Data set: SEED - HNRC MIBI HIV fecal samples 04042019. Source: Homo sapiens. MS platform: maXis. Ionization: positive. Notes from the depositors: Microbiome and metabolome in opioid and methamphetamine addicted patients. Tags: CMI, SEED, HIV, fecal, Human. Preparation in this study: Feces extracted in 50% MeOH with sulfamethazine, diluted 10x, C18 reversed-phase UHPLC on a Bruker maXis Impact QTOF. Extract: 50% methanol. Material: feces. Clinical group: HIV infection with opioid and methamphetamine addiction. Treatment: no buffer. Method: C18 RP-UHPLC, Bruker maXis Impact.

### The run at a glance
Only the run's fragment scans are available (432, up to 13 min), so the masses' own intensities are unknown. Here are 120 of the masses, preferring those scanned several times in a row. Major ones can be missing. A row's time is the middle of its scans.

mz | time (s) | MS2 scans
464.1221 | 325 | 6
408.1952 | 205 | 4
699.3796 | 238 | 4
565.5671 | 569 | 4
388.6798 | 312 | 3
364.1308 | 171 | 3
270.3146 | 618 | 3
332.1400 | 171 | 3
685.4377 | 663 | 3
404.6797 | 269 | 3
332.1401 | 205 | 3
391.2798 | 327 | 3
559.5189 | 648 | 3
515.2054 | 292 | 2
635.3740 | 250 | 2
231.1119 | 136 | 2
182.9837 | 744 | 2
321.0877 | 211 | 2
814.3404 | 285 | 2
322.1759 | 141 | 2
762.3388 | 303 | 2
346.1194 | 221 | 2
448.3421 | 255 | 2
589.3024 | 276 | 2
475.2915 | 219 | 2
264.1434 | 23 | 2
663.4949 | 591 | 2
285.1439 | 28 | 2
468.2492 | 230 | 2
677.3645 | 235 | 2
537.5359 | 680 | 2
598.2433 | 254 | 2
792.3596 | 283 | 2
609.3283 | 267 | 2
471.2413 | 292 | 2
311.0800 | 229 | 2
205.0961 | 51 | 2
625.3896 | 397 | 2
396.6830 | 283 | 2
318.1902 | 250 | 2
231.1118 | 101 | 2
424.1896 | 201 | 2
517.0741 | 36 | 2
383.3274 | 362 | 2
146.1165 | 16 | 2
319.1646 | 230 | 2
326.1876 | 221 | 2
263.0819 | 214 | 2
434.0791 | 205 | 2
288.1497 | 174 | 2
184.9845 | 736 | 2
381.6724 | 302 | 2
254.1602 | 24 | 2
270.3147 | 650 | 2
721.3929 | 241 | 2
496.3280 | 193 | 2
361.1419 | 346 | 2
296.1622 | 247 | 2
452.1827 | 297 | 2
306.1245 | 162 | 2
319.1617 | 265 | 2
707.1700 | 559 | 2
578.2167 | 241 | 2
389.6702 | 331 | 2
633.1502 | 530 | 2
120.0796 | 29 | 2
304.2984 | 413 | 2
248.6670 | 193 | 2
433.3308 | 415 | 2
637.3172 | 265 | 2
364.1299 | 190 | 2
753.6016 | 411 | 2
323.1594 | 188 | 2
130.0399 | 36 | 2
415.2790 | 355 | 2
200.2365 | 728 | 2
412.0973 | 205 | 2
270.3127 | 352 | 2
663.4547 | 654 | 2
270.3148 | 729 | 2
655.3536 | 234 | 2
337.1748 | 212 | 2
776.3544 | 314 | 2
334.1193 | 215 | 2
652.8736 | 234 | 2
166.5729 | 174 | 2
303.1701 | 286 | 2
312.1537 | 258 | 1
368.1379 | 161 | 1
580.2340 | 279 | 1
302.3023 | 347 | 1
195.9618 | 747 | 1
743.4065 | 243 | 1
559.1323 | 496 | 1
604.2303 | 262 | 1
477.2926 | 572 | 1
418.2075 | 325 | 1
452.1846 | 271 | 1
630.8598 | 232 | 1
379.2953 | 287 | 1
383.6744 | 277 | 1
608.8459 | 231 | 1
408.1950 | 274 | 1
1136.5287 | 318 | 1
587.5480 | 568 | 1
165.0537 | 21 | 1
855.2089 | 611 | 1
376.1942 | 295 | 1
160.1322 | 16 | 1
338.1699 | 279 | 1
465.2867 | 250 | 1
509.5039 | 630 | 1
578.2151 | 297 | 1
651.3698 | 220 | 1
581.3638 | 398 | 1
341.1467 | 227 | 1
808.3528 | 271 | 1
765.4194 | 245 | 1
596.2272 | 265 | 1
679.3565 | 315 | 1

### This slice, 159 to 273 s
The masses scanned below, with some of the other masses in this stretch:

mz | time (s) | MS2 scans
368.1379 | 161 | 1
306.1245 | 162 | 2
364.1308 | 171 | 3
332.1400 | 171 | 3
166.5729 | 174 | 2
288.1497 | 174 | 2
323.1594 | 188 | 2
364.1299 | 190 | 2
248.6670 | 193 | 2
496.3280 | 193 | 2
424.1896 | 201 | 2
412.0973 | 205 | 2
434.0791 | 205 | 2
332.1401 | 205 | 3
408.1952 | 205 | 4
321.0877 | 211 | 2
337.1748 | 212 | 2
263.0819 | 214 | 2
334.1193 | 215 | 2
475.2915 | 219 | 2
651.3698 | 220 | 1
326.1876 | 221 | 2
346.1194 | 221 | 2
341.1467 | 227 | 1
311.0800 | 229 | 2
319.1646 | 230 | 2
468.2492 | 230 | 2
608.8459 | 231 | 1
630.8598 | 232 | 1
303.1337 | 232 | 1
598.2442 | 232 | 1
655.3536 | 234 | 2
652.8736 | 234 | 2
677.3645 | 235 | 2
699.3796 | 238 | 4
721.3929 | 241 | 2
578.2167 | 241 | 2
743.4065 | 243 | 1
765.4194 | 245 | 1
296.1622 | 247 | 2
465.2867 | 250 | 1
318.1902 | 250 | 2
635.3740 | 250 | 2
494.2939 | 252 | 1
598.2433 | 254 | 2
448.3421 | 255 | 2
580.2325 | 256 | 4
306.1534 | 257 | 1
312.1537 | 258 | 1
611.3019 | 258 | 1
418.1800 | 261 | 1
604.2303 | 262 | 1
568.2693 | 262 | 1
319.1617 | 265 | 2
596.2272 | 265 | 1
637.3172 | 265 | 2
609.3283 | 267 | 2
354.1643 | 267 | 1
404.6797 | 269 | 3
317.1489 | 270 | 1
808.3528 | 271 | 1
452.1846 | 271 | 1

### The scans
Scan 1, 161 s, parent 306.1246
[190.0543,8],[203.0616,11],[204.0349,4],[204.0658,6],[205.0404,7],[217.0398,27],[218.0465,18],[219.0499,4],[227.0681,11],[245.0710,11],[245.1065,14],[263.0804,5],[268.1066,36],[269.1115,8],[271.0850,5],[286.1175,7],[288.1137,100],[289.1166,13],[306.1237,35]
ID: Likely NCCNc1cc2c(cc1F)c(=O)c(C(=O)O)cn2C1CC1 (C15H16FN3O3, [M+H]+). Confidence 0.73. Class: Quinolines and derivatives.
Ranked candidates for C15H16FN3O3 [M+H]+:
- NCCNc1cc2c(cc1F)c(=O)c(C(=O)O)cn2C1CC1 0.73
- something else 0.27
Peak formulas, by exact mass:
- m/z 306.1237 C15H17FN3O3+ (precursor)
- m/z 288.1137 C15H15FN3O2+
- m/z 286.1175 C15H16N3O3+
- m/z 271.0850 C15H12FN2O2+
- m/z 263.0804 C13H12FN2O3+
- m/z 245.1065 C14H14FN2O+
- m/z 245.0710 C13H10FN2O2+
- m/z 227.0681 C14H11O3+
- m/z 218.0465 C11H7FN2O2+•
- m/z 217.0398 C11H6FN2O2+

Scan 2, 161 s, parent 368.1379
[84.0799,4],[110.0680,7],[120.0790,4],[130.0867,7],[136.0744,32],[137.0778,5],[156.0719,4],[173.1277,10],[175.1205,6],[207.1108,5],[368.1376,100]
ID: Small ions: 120.0790 C8H10N+, 84.0799 C5H10N+. No formula scored well. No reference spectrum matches.

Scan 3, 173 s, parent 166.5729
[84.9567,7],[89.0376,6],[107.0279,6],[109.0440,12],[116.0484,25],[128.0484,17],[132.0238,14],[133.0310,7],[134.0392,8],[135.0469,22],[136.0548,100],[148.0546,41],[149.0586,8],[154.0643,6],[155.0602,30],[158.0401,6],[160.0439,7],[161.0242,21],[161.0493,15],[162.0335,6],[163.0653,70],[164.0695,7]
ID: No formula scored well. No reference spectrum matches.

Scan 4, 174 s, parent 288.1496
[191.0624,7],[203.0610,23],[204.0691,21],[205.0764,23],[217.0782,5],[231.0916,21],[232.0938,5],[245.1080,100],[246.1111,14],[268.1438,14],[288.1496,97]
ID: Best ion formula, uncertain: C16H19FN3O+. Possibly formed in the source.

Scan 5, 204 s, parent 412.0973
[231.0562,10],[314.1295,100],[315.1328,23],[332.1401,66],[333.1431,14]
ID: Losses from the precursor: SO3 to 332.1401. Ranked ion formulas (unconfirmed): C17H22N3O5S2+ 0.25. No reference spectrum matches.

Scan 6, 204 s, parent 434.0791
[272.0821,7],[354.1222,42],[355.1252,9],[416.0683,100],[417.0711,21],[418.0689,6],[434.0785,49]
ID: Best ion formula, uncertain: C17H18FN3NaO6S+. This ion alone may not settle the call.

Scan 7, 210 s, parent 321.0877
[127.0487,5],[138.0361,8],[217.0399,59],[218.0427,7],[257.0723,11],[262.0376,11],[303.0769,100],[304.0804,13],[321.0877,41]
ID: Reads as metal adduct ion. Confidence 0.70.

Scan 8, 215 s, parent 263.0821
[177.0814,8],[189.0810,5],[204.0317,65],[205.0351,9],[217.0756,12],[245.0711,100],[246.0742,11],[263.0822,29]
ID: Likely formula C13H11FN2O3 ([M+H]+, ion C13H12FN2O3+). Confidence 0.86. Class: Quinolines and derivatives.
Ranked candidates for C13H11FN2O3 [M+H]+:
- Nc1cc2c(cc1F)c(=O)c(C(=O)O)cn2C1CC1 0.41
- Nc1c(F)ccc2c1c(=O)c(C(=O)O)cn2C1CC1 0.03
- something else 0.56
Peak formulas, by exact mass:
- m/z 263.0822 C13H12FN2O3+ (precursor)
- m/z 245.0711 C13H10FN2O2+
- m/z 217.0756 C12H10FN2O+
- m/z 204.0317 C10H5FN2O2+•
- m/z 189.0810 C11H10FN2+
- m/z 177.0814 C10H10FN2+

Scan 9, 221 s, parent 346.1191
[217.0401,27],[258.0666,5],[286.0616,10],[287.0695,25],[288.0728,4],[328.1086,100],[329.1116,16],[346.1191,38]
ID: Composition C17H17FN3O4+; not identified further.

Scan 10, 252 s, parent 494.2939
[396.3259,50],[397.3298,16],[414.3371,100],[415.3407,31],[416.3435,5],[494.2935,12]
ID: Best ion formula, uncertain: C27H44NO5S+. This scan alone may not settle the call.

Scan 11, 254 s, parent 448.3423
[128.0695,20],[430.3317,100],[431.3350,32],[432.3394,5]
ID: Composition C27H46NO4+; not identified further.

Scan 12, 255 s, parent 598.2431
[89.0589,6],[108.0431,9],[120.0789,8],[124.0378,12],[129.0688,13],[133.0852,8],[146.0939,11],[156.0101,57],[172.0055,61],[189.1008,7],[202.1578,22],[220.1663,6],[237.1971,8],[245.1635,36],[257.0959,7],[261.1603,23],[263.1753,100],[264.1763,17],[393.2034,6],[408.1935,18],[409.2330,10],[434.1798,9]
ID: Small ions: 133.0852 C6H13O3+, 129.0688 C10H9+, 89.0589 C4H9O2+. No formula scored well. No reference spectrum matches.

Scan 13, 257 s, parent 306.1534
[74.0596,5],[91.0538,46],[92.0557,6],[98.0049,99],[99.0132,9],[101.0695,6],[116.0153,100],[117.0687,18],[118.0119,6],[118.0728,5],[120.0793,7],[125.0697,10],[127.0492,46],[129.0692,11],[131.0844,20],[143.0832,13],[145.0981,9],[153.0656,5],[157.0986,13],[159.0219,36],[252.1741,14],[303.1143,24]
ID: Small ions: 129.0692 C10H9+, 101.0695 C4H9N2O+, 91.0538 C7H7+, 74.0596 C3H8NO+. No formula scored well. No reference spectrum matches.

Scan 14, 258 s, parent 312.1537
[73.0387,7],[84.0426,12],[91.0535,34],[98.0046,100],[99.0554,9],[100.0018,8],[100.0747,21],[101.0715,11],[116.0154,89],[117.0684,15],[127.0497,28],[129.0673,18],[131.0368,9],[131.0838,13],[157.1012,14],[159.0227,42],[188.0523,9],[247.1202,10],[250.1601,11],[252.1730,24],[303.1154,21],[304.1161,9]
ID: Small ions: 131.0838 C10H11+, 117.0684 C9H9+, 100.0018 C3H2NO3+, 99.0554 C4H7N2O+, 91.0535 C7H7+, 73.0387 C2H5N2O+. No formula scored well. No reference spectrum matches.

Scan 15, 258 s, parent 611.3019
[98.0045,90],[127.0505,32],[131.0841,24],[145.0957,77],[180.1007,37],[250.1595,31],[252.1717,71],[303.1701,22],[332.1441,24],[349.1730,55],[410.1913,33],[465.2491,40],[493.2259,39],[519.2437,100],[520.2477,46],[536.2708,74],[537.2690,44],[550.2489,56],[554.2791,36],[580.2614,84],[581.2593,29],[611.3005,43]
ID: Best ion formula, uncertain: C27H43N6O10+. The call may need more than this one scan. Confidence 0.59.
Peak formulas, by exact mass:
- m/z 611.3005 C27H43N6O10+ (precursor)
- m/z 554.2791 C25H40N5O9+
- m/z 550.2489 C25H36N5O9+
- m/z 519.2437 C25H35N4O8+
- m/z 493.2259 C23H33N4O8+
- m/z 465.2491 C19H37N4O9+
- m/z 349.1730 C18H25N2O5+
- m/z 252.1717 C18H22N+
- m/z 180.1007 C10H14NO2+
- m/z 145.0957 C6H13N2O2+
- m/z 131.0841 C10H11+

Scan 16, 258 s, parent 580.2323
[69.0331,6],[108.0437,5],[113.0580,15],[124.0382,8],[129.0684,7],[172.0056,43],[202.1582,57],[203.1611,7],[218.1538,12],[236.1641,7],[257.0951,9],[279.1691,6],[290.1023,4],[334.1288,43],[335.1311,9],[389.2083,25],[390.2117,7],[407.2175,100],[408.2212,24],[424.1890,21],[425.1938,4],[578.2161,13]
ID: Best ion formula, uncertain: C27H38N3O9S+. Confidence 0.58.
Peak formulas, by exact mass:
- m/z 334.1288 C14H24NO6S+
- m/z 290.1023 C12H20NO5S+
- m/z 279.1691 C15H23N2O3+
- m/z 236.1641 C11H26NO2S+
- m/z 202.1582 C14H20N+
- m/z 172.0056 C6H6NO3S+
- m/z 129.0684 C10H9+
- m/z 124.0382 C6H6NO2+
- m/z 113.0580 C6H9O2+
- m/z 108.0437 C6H6NO+
- m/z 69.0331 C4H5O+

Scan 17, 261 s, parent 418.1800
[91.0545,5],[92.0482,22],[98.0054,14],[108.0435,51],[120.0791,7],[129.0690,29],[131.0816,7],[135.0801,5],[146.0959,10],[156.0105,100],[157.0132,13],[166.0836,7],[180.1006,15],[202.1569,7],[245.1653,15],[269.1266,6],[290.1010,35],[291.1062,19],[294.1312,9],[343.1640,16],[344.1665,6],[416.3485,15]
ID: [M+H]+ of C21H27N3O4S; best candidate, uncertain: CC(C)CN(CC1OC(=O)NC1Cc1ccccc1)S(=O)(=O)c1ccc(N)cc1. Confidence 0.54. Class: Benzene and substituted derivatives.
Ranked candidates for C21H27N3O4S [M+H]+:
- CC(C)CN(CC1OC(=O)NC1Cc1ccccc1)S(=O)(=O)c1ccc(N)cc1 0.54
- CC(C)CN(CC(O)C(Cc1ccccc1)N=C=O)S(=O)(=O)c1ccc(N)cc1 0.07
- something else 0.39
Peak formulas, by exact mass:
- m/z 291.1062 C19H17NS+•
- m/z 290.1010 C18H14N2O2+•
- m/z 269.1266 C16H17N2O2+
- m/z 202.1569 C14H20N+
- m/z 180.1006 C10H14NO2+
- m/z 156.0105 C6H6NO2S+
- m/z 146.0959 C10H12N+
- m/z 135.0801 C9H11O+
- m/z 129.0690 C10H9+
- m/z 120.0791 C8H10N+
- m/z 108.0435 C6H6NO+
- m/z 98.0054 C4H4NS+
- m/z 92.0482 C6H6N+
- m/z 91.0545 C7H7+

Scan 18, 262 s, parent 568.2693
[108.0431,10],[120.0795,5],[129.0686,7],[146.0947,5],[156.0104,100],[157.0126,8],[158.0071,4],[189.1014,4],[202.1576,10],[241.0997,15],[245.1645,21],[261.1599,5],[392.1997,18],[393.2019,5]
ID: Likely formula C27H41N3O8S ([M+H]+, ion C27H42N3O8S+). Confidence 0.70. Class: Benzene and substituted derivatives.
Peak formulas, by exact mass:
- m/z 245.1645 C12H25N2OS+
- m/z 202.1576 C14H20N+
- m/z 189.1014 C11H13N2O+
- m/z 158.0071 C5H4NO5+
- m/z 156.0104 C6H6NO2S+
- m/z 146.0947 C10H12N+
- m/z 129.0686 C10H9+
- m/z 120.0795 C8H10N+
- m/z 108.0431 C6H6NO+

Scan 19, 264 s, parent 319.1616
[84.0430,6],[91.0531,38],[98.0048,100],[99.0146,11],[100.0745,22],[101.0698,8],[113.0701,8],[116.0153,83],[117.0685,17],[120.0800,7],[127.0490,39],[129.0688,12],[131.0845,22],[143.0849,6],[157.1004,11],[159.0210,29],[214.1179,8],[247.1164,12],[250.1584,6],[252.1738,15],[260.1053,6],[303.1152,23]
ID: Small ions: 131.0845 C10H11+, 120.0800 C8H10N+, 117.0685 C9H9+, 113.0701 C5H9N2O+, 101.0698 C4H9N2O+, 91.0531 C7H7+, 84.0430 C4H6NO+. No formula scored well. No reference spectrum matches.

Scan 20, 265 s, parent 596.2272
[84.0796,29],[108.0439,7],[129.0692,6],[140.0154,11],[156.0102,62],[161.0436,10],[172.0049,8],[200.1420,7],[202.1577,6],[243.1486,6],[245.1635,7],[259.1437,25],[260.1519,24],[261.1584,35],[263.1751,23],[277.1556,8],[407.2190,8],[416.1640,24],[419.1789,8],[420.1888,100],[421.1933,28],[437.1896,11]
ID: Losses from the precursor: C6H12O6 to 416.1640. Small ions: 129.0692 C10H9+, 108.0439 C6H6NO+, 84.0796 C5H10N+. No formula scored well. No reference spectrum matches.

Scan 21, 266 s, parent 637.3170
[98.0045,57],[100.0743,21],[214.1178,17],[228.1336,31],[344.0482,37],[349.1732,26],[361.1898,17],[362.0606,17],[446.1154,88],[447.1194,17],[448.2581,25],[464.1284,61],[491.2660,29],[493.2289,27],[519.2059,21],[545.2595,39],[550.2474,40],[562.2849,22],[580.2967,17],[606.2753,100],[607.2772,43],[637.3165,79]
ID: Losses from the precursor: C2H5NO2 to 562.2849. No formula scored well. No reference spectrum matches.

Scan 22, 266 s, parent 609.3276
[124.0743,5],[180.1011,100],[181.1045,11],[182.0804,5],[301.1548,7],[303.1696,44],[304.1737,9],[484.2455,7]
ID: Likely formula C33H44N4O7 ([M+H]+, ion C33H45N4O7+). Confidence 0.87. Class: Tetrapyrroles and derivatives.
Peak formulas, by exact mass:
- m/z 484.2455 C31H34NO4+
- m/z 182.0804 C9H12NO3+
- m/z 180.1011 C10H14NO2+
- m/z 124.0743 C7H10NO+

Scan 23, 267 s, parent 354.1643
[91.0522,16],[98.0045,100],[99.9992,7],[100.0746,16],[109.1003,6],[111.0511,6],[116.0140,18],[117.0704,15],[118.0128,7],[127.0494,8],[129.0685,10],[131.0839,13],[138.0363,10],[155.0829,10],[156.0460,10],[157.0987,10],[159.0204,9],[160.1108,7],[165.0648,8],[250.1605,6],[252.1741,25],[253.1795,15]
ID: Small ions: 160.1108 C11H14N+, 131.0839 C10H11+, 129.0685 C10H9+, 109.1003 C8H13+. No formula scored well. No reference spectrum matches.

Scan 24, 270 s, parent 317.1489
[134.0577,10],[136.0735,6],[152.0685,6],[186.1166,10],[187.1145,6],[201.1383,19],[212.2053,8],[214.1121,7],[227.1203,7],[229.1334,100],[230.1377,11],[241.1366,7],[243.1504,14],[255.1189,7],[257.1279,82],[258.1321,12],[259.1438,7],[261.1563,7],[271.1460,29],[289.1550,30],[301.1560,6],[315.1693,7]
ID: Best ion formula, uncertain: C17H21N2O4+. The call may need more than this one scan.

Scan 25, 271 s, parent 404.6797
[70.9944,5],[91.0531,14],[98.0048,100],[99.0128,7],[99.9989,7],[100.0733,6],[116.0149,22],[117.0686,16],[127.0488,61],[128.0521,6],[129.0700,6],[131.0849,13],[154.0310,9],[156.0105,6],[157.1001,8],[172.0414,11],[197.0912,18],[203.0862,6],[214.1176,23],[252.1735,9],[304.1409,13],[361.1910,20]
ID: Small ions: 157.1001 C12H13+, 131.0849 C10H11+, 127.0488 C5H7N2O2+, 117.0686 C9H9+, 91.0531 C7H7+. No formula scored well. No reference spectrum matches.

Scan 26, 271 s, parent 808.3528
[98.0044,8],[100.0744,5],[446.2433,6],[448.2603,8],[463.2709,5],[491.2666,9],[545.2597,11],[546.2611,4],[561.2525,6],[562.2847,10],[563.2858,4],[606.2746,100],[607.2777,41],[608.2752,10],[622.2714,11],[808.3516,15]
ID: Likely formula C40H53N7O7S2 ([M+H]+, ion C40H54N7O7S2+). Confidence 0.86. Class: Carboxylic acids and derivatives.
Ranked candidates for C40H53N7O7S2 [M+H]+:
- CN(Cc1csc(C(C)(C)OO)n1)C(=O)NC(CCN1CCOCC1)C(=O)NC(CCC(Cc1ccccc1)NC(=O)OCc1cncs1)Cc1ccccc1 (in silico) 0.08
- CN(Cc1csc(C(C)(O)CO)n1)C(=O)NC(CCN1CCOCC1)C(=O)NC(CCC(Cc1ccccc1)NC(=O)OCc1cncs1)Cc1ccccc1 (in silico) 0.07
- something else 0.85
Peak formulas, by exact mass:
- m/z 808.3516 C40H54N7O7S2+ (precursor)
- m/z 100.0744 C5H10NO+
- m/z 98.0044 C4H4NS+

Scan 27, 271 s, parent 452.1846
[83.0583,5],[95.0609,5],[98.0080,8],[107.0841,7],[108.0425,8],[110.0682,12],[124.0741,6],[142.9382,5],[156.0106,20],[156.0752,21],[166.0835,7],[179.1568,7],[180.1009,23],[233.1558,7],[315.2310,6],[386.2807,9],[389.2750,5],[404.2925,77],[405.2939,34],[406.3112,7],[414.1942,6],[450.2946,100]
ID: Composition C21H30N3O6S+; not identified further. This scan alone may not settle the call. Much of the strong signal is not assigned to this ion.

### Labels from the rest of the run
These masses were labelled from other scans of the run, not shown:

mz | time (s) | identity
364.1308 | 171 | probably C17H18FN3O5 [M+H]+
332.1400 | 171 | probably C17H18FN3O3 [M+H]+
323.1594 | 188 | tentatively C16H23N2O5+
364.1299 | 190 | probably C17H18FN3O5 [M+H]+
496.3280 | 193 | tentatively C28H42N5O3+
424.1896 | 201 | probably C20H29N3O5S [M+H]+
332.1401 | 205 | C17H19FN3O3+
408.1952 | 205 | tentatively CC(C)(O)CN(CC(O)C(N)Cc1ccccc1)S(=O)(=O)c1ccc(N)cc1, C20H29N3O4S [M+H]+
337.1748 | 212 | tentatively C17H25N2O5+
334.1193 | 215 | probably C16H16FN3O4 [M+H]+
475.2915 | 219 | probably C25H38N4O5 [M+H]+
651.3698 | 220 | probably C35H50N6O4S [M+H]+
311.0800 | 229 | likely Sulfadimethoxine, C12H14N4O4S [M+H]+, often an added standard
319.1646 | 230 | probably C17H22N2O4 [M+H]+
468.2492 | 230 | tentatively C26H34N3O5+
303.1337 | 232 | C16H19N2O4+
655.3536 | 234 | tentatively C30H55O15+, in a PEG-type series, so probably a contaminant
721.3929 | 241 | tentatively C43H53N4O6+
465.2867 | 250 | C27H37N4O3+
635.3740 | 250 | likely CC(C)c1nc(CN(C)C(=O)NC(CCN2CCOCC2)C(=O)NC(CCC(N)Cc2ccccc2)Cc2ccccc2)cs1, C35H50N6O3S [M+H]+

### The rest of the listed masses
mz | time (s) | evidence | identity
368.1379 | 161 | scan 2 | not assigned
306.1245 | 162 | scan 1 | likely NCCNc1cc2c(cc1F)c(=O)c(C(=O)O)cn2C1CC1, C15H16FN3O3 [M+H]+
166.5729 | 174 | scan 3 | not assigned
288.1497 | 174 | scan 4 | tentatively C16H19FN3O+
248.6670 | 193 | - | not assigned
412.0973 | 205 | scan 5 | not assigned
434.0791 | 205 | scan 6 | tentatively C17H18FN3NaO6S+
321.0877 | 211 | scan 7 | probably a metal adduct ion
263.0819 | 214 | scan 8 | probably C13H11FN2O3 [M+H]+
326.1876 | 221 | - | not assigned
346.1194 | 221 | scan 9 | probably C17H17FN3O4+
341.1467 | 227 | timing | probably [M+Na]+ of the molecule that gives 319.1646 (C17H22N2O4)
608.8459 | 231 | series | probably a PEG-type polymer or detergent, one of a series 44.026 Da apart in neutral mass
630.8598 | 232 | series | probably a PEG-type polymer or detergent, one of a series 44.026 Da apart in neutral mass
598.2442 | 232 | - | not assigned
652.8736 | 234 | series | probably a PEG-type polymer or detergent, one of a series 44.026 Da apart in neutral mass
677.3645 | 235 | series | probably a PEG-type polymer or detergent, one of a series 44.026 Da apart in neutral mass
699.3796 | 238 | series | probably a PEG-type polymer or detergent, one of a series 44.026 Da apart in neutral mass
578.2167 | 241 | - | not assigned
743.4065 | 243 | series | probably a PEG-type polymer or detergent, one of a series 44.026 Da apart in neutral mass
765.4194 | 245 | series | probably a PEG-type polymer or detergent, one of a series 44.026 Da apart in neutral mass
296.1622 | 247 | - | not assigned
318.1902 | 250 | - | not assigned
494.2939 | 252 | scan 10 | tentatively C27H44NO5S+
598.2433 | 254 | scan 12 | not assigned
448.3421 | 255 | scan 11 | probably C27H46NO4+
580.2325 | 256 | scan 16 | tentatively C27H38N3O9S+
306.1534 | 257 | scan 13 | not assigned
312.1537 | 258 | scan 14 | not assigned
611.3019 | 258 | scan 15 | tentatively C27H43N6O10+
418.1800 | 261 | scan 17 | tentatively CC(C)CN(CC1OC(=O)NC1Cc1ccccc1)S(=O)(=O)c1ccc(N)cc1, C21H27N3O4S [M+H]+
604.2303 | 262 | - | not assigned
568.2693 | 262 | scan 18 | probably C27H41N3O8S [M+H]+
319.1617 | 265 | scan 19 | not assigned
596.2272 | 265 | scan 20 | not assigned
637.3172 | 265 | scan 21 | not assigned
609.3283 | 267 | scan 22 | probably C33H44N4O7 [M+H]+
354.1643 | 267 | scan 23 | not assigned
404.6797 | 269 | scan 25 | not assigned
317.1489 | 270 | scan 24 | tentatively C17H21N2O4+
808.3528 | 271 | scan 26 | probably C40H53N7O7S2 [M+H]+
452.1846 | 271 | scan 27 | probably C21H30N3O6S+ (the spectrum may be mixed)

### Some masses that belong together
- At 230 s, 2 masses probably come from one molecule, C17H22N2O4: 319.1646 [M+H]+ and 341.1467 [M+Na]+.